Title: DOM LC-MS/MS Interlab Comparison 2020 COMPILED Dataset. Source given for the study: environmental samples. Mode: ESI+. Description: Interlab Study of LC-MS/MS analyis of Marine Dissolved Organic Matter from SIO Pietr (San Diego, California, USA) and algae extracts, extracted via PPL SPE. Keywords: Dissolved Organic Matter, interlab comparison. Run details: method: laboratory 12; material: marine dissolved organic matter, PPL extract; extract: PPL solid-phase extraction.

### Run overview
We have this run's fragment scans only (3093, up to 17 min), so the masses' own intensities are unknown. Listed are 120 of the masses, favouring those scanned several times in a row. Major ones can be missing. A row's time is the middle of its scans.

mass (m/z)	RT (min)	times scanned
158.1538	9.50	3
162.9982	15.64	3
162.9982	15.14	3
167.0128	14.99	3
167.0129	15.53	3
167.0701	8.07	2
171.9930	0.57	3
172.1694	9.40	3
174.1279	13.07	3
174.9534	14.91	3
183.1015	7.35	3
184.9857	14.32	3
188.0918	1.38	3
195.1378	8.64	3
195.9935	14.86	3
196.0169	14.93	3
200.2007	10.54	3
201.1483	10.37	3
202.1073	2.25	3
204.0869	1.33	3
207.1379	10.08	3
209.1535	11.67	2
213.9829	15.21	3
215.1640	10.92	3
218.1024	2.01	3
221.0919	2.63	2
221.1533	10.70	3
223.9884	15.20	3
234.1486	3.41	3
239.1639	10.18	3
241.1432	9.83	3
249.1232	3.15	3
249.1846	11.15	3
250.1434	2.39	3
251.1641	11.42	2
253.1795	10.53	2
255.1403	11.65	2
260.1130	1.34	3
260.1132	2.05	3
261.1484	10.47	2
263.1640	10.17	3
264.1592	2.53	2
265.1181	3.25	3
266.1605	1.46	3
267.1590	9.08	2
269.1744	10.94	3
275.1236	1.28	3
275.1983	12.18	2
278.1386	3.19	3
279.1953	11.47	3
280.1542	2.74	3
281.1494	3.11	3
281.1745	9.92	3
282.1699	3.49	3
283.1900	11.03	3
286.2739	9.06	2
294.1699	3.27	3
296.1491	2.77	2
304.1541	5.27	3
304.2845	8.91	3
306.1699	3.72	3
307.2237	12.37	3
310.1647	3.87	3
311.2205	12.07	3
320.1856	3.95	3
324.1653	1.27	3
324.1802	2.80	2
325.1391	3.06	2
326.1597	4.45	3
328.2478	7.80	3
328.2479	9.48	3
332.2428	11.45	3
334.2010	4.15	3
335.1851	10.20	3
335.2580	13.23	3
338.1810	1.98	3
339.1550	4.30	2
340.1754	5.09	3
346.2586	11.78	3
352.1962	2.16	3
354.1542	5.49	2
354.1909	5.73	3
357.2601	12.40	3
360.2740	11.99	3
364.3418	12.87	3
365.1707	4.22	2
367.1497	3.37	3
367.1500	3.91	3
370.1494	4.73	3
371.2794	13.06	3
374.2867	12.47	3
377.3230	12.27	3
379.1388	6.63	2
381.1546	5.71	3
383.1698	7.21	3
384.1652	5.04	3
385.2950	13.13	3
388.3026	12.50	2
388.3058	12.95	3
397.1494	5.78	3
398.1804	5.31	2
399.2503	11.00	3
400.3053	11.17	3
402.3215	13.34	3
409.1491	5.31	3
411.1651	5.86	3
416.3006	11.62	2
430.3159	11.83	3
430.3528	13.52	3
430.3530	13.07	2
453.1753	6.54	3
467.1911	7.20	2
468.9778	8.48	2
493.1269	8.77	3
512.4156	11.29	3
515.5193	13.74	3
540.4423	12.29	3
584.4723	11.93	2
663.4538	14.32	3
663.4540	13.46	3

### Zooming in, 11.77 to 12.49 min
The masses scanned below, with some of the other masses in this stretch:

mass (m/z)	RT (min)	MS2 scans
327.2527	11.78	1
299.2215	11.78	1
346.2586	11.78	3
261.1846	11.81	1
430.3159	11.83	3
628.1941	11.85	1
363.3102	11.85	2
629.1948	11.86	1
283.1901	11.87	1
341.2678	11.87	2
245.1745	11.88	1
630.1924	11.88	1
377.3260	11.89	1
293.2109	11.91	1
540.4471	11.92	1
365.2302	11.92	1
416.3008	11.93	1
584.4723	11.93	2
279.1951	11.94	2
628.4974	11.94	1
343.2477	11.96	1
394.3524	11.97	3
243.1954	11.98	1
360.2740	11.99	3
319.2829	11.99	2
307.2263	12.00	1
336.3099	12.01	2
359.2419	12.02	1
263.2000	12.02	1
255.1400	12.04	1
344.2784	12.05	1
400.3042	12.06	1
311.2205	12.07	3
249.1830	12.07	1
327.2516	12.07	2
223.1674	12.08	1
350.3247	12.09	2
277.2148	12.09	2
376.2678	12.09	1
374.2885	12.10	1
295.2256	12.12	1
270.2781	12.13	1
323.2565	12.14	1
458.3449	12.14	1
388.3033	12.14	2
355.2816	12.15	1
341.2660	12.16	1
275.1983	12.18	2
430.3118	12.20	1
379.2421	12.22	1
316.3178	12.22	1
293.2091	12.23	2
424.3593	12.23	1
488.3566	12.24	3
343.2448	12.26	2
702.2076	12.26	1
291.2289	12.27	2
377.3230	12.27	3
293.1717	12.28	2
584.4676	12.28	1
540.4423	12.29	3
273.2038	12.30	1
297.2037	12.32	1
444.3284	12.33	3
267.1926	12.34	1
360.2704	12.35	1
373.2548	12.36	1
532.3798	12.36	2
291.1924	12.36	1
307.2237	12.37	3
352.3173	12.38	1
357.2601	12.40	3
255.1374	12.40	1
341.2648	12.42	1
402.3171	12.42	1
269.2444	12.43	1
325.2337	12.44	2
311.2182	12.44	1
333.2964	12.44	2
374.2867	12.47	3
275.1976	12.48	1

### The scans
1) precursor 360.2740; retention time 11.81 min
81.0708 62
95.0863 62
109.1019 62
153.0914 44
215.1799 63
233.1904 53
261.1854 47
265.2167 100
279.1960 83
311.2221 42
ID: Likely formula C19H34O5 ([M+NH4]+, ion C19H38NO5+). (p = 0.97).
Peak formulas, by exact mass:
81.0708 C6H9+
95.0863 C7H11+
109.1019 C8H13+
153.0914 C9H13O2+
215.1799 C16H23+
233.1904 C16H25O+
261.1854 C17H25O2+
265.2167 C17H29O2+
279.1960 C17H27O3+
311.2221 C18H31O4+

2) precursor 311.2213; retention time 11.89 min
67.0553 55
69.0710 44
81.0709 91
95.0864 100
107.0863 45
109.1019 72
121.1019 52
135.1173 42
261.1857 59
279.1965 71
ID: The ion is C18H31O4+. (p = 1.00).
Peak formulas, by exact mass:
67.0553 C5H7+
69.0710 C5H9+
81.0709 C6H9+
95.0864 C7H11+
107.0863 C8H11+
109.1019 C8H13+
135.1173 C10H15+
261.1857 C17H25O2+
279.1965 C17H27O3+ (CH4O lost)

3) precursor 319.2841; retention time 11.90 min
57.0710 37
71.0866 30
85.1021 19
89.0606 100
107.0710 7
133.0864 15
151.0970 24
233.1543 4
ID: Putatively Triethylene Glycol Monododecyl Ether (C18H38O4, [M+H]+): CCCCCCCCCCCCOCCOCCOCCO Branching and double-bond position are not determined by this spectrum.
Peak formulas, by exact mass:
57.0710 C4H9+
71.0866 C5H11+
85.1021 C6H13+
107.0710 C4H11O3+
151.0970 C6H15O4+

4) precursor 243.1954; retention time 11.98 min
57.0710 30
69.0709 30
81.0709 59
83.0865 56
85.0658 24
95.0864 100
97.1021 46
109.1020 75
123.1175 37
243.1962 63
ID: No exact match. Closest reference: FA 18:2;O ([M+H]+ 297.2424), shifted by -54.0470 (-C4H6). Ion C14H27O3+, neutral C14H26O3. The scaffold is a hypothesis.
Peak formulas, by exact mass:
57.0710 C4H9+
69.0709 C5H9+
81.0709 C6H9+
83.0865 C6H11+
85.0658 C5H9O+
95.0864 C7H11+
97.1021 C7H13+
109.1020 C8H13+
123.1175 C9H15+
243.1962 C14H27O3+ (precursor)

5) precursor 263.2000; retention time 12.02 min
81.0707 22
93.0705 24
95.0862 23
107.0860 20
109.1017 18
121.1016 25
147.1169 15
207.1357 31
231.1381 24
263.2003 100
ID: The ion is C17H27O2+. (p = 1.00).
Peak formulas, by exact mass:
81.0707 C6H9+
93.0705 C7H9+
95.0862 C7H11+
107.0860 C8H11+
109.1017 C8H13+
147.1169 C11H15+
263.2003 C17H27O2+ (precursor)

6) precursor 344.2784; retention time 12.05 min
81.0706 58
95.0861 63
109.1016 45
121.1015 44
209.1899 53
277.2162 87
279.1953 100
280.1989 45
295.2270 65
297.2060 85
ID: Fragments with one fitting formula: 109.1016 C8H13+, 95.0861 C7H11+, 81.0706 C6H9+.

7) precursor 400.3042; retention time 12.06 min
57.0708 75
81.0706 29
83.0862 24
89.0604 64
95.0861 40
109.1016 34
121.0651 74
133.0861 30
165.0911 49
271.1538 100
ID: Ion formula probably C22H42NO5+. (p = 0.85).
Peak formulas, by exact mass:
57.0708 C4H9+
81.0706 C6H9+
83.0862 C6H11+
95.0861 C7H11+
109.1016 C8H13+
121.0651 C8H9O+
165.0911 C10H13O2+

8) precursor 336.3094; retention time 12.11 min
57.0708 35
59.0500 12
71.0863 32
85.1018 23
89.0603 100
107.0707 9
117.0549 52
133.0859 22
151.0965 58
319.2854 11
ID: This mass peaks at the same time as that of scan 3, and together they fit one molecule, C18H38O4, as [M+H]+ there and [M+NH4]+ here. [M+NH4]+ of C18H38O4; probably Triethylene Glycol Monododecyl Ether, CCCCCCCCCCCCOCCOCCOCCO or a near isomer. (p = 0.76). Likely class: Organooxygen compounds.
Peak formulas, by exact mass:
57.0708 C4H9+
59.0500 C3H7O+
71.0863 C5H11+
85.1018 C6H13+
107.0707 C4H11O3+
117.0549 C5H9O3+
151.0965 C6H15O4+
319.2854 C18H39O4+ (NH3 lost)

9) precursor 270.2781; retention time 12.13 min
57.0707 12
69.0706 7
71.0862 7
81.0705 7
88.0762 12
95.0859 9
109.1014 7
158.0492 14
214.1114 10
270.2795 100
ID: The ion is C17H36NO+. A better scan would help confirm this. (p = 0.93).
Peak formulas, by exact mass:
57.0707 C4H9+
69.0706 C5H9+
71.0862 C5H11+
81.0705 C6H9+
88.0762 C4H10NO+
95.0859 C7H11+
109.1014 C8H13+
270.2795 C17H36NO+ (precursor)

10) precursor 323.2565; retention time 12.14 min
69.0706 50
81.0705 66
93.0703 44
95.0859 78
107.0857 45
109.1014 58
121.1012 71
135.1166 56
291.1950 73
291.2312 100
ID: The ion is C20H35O3+. (p = 1.00).
Peak formulas, by exact mass:
69.0706 C5H9+
81.0705 C6H9+
93.0703 C7H9+
95.0859 C7H11+
107.0857 C8H11+
109.1014 C8H13+
135.1166 C10H15+

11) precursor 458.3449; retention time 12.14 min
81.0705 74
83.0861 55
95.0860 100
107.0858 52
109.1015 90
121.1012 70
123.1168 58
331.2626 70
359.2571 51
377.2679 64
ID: Fragments with one fitting formula: 123.1168 C9H15+, 109.1015 C8H13+, 107.0858 C8H11+, 95.0860 C7H11+, 83.0861 C6H11+, 81.0705 C6H9+.

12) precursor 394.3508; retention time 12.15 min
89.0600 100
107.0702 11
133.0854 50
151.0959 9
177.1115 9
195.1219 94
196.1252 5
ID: Fragments with one fitting formula: 107.0702 C4H11O3+, 89.0600 C4H9O2+. Possible markers: 89.0600 (polyethylene glycol unit).

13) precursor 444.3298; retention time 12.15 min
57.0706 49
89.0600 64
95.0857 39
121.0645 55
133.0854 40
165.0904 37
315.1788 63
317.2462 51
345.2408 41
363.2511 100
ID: Ion formula probably C24H46NO6+. A better scan would help confirm this.

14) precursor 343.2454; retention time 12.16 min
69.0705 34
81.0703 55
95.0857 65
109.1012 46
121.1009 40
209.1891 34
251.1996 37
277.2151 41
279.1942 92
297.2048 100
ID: Neutral losses: C2H6O to 297.2048. Fragments with one fitting formula: 109.1012 C8H13+, 95.0857 C7H11+, 81.0703 C6H9+, 69.0705 C5H9+.

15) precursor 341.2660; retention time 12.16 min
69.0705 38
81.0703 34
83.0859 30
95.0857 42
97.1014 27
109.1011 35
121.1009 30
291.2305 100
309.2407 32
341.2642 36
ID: Likely formula C18H38O4 ([M+Na]+, ion C18H38NaO4+). (p = 0.82). Likely class: Organooxygen compounds. This ion alone may not settle the call.
Peak formulas, by exact mass:
69.0705 C5H9+
81.0703 C6H9+
83.0859 C6H11+
95.0857 C7H11+
97.1014 C7H13+
109.1011 C8H13+
309.2407 C17H34NaO3+ (CH4O lost)
341.2642 C18H38NaO4+ (precursor)

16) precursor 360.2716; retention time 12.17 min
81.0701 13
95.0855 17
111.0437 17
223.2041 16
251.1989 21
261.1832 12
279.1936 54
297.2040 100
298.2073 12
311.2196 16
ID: Fragments with one fitting formula: 95.0855 C7H11+, 81.0701 C6H9+.

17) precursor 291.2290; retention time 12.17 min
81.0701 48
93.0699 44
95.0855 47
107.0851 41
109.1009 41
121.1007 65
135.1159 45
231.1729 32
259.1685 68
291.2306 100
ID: Fragments with one fitting formula: 95.0855 C7H11+, 81.0701 C6H9+.

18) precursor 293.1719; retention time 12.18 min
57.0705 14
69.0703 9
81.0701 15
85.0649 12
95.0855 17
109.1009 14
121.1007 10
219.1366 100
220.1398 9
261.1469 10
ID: Likely formula C15H26O4 ([M+Na]+, ion C15H26NaO4+). (p = 0.79).
Peak formulas, by exact mass:
57.0705 C4H9+
69.0703 C5H9+
81.0701 C6H9+
85.0649 C5H9O+
95.0855 C7H11+
109.1009 C8H13+
219.1366 C12H20NaO2+ (C3H6O2 lost)
261.1469 C14H22NaO3+ (CH4O lost)

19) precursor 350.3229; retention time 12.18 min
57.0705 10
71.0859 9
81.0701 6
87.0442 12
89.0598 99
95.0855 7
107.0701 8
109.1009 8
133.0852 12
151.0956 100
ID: Fragments with one fitting formula: 107.0701 C4H11O3+, 95.0855 C7H11+, 89.0598 C4H9O2+, 87.0442 C4H7O2+, 81.0701 C6H9+, 71.0859 C5H11+, 57.0705 C4H9+. Possible markers: 89.0598 (polyethylene glycol unit).

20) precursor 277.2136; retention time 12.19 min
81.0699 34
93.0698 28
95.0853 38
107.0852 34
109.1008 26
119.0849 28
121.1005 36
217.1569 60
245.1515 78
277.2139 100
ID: Fragments with one fitting formula: 95.0853 C7H11+, 81.0699 C6H9+.

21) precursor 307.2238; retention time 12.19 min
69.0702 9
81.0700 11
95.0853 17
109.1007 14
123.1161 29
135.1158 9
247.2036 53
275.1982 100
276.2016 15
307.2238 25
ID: Neutral losses: CH4O to 275.1982, C2H4O2 to 247.2036. Fragments with one fitting formula: 95.0853 C7H11+, 81.0700 C6H9+, 69.0702 C5H9+.

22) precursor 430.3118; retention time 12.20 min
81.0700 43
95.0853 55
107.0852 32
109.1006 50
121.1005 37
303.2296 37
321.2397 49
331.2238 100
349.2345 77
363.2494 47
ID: Fragments with one fitting formula: 95.0853 C7H11+, 81.0700 C6H9+.

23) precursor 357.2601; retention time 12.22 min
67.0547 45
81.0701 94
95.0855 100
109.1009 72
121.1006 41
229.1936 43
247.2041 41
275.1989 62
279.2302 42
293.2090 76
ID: Fragments with one fitting formula: 95.0855 C7H11+, 81.0701 C6H9+, 67.0547 C5H7+.

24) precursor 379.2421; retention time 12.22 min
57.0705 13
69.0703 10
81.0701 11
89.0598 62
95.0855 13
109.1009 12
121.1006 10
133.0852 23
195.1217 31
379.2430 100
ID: Fragments with one fitting formula: 95.0855 C7H11+, 89.0598 C4H9O2+, 81.0701 C6H9+, 69.0703 C5H9+, 57.0705 C4H9+. Possible markers: 89.0598 (polyethylene glycol unit).

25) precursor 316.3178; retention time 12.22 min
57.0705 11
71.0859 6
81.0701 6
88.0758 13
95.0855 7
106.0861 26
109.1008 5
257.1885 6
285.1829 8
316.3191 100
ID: Fragments with one fitting formula: 95.0855 C7H11+, 88.0758 C4H10NO+, 81.0701 C6H9+, 71.0859 C5H11+, 57.0705 C4H9+.

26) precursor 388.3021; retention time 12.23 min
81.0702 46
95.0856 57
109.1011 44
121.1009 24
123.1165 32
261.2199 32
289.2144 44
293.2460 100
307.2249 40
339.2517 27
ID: Fragments with one fitting formula: 109.1011 C8H13+, 95.0856 C7H11+, 81.0702 C6H9+.

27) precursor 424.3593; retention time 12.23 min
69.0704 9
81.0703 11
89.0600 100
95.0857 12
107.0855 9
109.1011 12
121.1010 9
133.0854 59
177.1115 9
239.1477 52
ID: Fragments with one fitting formula: 109.1011 C8H13+, 107.0855 C8H11+, 95.0857 C7H11+, 89.0600 C4H9O2+, 81.0703 C6H9+, 69.0704 C5H9+. Possible markers: 89.0600 (polyethylene glycol unit).

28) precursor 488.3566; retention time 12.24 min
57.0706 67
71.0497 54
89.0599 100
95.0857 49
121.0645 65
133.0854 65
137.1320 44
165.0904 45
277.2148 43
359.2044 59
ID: [M+NH4]+ of C26H46O7, probably CC(C)(C)CC(C)(C)c1ccc(OCCOCCOCCOCCOCCOCCO)cc1. (p = 0.72). Likely class: Benzene and substituted derivatives. A better scan would help confirm this.
Ranked candidates for C26H46O7 [M+NH4]+:
CC(C)(C)CC(C)(C)c1ccc(OCCOCCOCCOCCOCCOCCO)cc1 (72%)
something else (28%)
Peak formulas, by exact mass:
57.0706 C4H9+ from *C(C)(C)C
71.0497 C4H7O+
95.0857 C7H11+
121.0645 C8H9O+

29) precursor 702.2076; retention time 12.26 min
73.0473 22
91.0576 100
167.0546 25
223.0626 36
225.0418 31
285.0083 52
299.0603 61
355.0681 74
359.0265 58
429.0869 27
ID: Likely siloxane background ion. (p = 0.95)

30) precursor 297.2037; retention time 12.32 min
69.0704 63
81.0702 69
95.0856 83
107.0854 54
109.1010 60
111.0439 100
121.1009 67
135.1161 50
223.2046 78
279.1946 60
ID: Neutral losses: H2O to 279.1946, C2H2O3 to 223.2046. Fragments with one fitting formula: 95.0856 C7H11+, 81.0702 C6H9+, 69.0704 C5H9+.

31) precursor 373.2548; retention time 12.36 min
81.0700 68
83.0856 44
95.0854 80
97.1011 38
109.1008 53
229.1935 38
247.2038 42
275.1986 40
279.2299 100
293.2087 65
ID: Fragments with one fitting formula: 97.1011 C7H13+, 95.0854 C7H11+, 83.0856 C6H11+, 81.0700 C6H9+.

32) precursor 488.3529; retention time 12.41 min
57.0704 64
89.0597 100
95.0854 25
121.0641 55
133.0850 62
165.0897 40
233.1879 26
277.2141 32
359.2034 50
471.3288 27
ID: Neutral losses: NH3 to 471.3288. Fragments with one fitting formula: 95.0854 C7H11+, 89.0597 C4H9O2+, 57.0704 C4H9+. Possible markers: 89.0597 (polyethylene glycol unit).

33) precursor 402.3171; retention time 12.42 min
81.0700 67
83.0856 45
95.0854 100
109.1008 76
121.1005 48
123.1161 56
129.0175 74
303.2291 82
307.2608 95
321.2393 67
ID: Fragments with one fitting formula: 95.0854 C7H11+, 83.0856 C6H11+, 81.0700 C6H9+.

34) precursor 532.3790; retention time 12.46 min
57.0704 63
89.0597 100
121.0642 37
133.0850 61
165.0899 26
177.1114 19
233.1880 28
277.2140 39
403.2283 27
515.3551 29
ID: Neutral losses: NH3 to 515.3551. Fragments with one fitting formula: 89.0597 C4H9O2+, 57.0704 C4H9+. Possible markers: 89.0597 (polyethylene glycol unit).

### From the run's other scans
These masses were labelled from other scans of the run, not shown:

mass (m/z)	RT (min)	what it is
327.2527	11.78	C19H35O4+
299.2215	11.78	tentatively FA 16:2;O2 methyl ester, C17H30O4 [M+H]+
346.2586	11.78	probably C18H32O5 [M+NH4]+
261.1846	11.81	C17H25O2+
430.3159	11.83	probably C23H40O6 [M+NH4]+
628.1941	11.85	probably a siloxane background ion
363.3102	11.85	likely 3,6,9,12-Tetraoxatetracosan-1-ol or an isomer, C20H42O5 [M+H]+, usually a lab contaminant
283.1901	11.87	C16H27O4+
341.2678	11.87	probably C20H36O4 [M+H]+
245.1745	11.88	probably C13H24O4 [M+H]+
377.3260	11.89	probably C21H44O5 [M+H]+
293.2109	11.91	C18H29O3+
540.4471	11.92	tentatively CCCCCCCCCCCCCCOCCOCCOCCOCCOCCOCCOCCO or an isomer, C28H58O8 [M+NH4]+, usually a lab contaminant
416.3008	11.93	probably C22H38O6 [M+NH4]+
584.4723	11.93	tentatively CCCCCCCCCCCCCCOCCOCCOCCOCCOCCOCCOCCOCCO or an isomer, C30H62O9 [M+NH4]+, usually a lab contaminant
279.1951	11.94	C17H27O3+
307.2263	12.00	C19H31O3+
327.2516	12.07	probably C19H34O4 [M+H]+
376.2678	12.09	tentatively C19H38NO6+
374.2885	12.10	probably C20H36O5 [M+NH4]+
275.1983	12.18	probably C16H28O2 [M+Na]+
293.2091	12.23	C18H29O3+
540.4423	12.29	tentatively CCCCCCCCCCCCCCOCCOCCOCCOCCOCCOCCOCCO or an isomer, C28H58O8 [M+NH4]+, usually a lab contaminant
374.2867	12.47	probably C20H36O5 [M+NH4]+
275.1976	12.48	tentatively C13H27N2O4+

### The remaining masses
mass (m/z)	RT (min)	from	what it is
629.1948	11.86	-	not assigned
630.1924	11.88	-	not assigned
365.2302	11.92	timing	probably [M+Na]+ of the molecule that gives 360.2740 (C19H34O5)
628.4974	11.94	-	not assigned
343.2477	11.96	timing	probably [M+H]+ of the molecule that gives 360.2740 (C19H34O5)
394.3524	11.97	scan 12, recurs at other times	not assigned (perhaps background, or a peak's tail)
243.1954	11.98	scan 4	probably C14H26O3 [M+H]+
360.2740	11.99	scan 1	probably C19H34O5 [M+NH4]+
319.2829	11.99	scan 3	putatively Triethylene Glycol Monododecyl Ether or an isomer, C18H38O4 [M+H]+, usually a lab contaminant
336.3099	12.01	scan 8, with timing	probably [M+NH4]+ of the molecule that gives 319.2829 (putatively Triethylene Glycol Monododecyl Ether or an isomer), usually a lab contaminant
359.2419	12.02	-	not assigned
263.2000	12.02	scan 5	C17H27O2+
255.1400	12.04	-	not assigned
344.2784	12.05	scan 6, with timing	probably [M+NH4]+ of the molecule that gives 327.2516 (C19H34O4)
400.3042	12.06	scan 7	tentatively C22H42NO5+
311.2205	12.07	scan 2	C18H31O4+
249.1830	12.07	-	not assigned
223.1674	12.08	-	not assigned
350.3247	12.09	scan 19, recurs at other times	not assigned (perhaps background, or a peak's tail)
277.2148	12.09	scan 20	not assigned
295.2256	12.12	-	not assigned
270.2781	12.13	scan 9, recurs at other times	probably C17H36NO+ (perhaps background, or a peak's tail)
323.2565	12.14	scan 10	C20H35O3+
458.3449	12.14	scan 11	not assigned
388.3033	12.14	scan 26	not assigned
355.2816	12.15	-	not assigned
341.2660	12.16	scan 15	probably C18H38O4 [M+Na]+
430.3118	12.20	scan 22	not assigned
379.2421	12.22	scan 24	not assigned
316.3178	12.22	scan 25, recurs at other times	not assigned (perhaps background, or a peak's tail)
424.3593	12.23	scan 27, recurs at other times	not assigned (perhaps background, or a peak's tail)
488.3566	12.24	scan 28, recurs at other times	likely CC(C)(C)CC(C)(C)c1ccc(OCCOCCOCCOCCOCCOCCO)cc1, C26H46O7 [M+NH4]+, usually a lab contaminant (perhaps background, or a peak's tail)
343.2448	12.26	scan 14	not assigned
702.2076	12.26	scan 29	probably a siloxane background ion
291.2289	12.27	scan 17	not assigned
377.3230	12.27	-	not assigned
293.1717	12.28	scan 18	probably C15H26O4 [M+Na]+
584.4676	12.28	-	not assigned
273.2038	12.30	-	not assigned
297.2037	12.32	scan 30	not assigned
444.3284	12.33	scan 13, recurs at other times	tentatively C24H46NO6+ (perhaps background, or a peak's tail)
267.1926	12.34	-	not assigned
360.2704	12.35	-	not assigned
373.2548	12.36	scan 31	not assigned
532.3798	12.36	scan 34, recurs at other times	not assigned (perhaps background, or a peak's tail)
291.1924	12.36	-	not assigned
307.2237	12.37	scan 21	not assigned
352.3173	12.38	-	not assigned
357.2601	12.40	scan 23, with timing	probably [M+H]+ of the molecule that gives 374.2867 (C20H36O5)
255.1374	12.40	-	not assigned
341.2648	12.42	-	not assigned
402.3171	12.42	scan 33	not assigned
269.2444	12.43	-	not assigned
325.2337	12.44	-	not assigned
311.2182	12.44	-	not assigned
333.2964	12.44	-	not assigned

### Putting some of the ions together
- At 11.99 min, 3 masses probably come from one molecule, C19H34O5: 360.2740 [M+NH4]+, 343.2477 [M+H]+ and 365.2302 [M+Na]+.
- At 11.99 min, 2 masses probably come from one molecule, putatively Triethylene Glycol Monododecyl Ether or an isomer (C18H38O4), usually a lab contaminant: 319.2829 [M+H]+ and 336.3099 [M+NH4]+.
- At 12.07 min, 2 masses probably come from one molecule, C19H34O4: 327.2516 [M+H]+ and 344.2784 [M+NH4]+.
- At 12.47 min, 2 masses probably come from one molecule, C20H36O5: 374.2867 [M+NH4]+ and 357.2601 [M+H]+.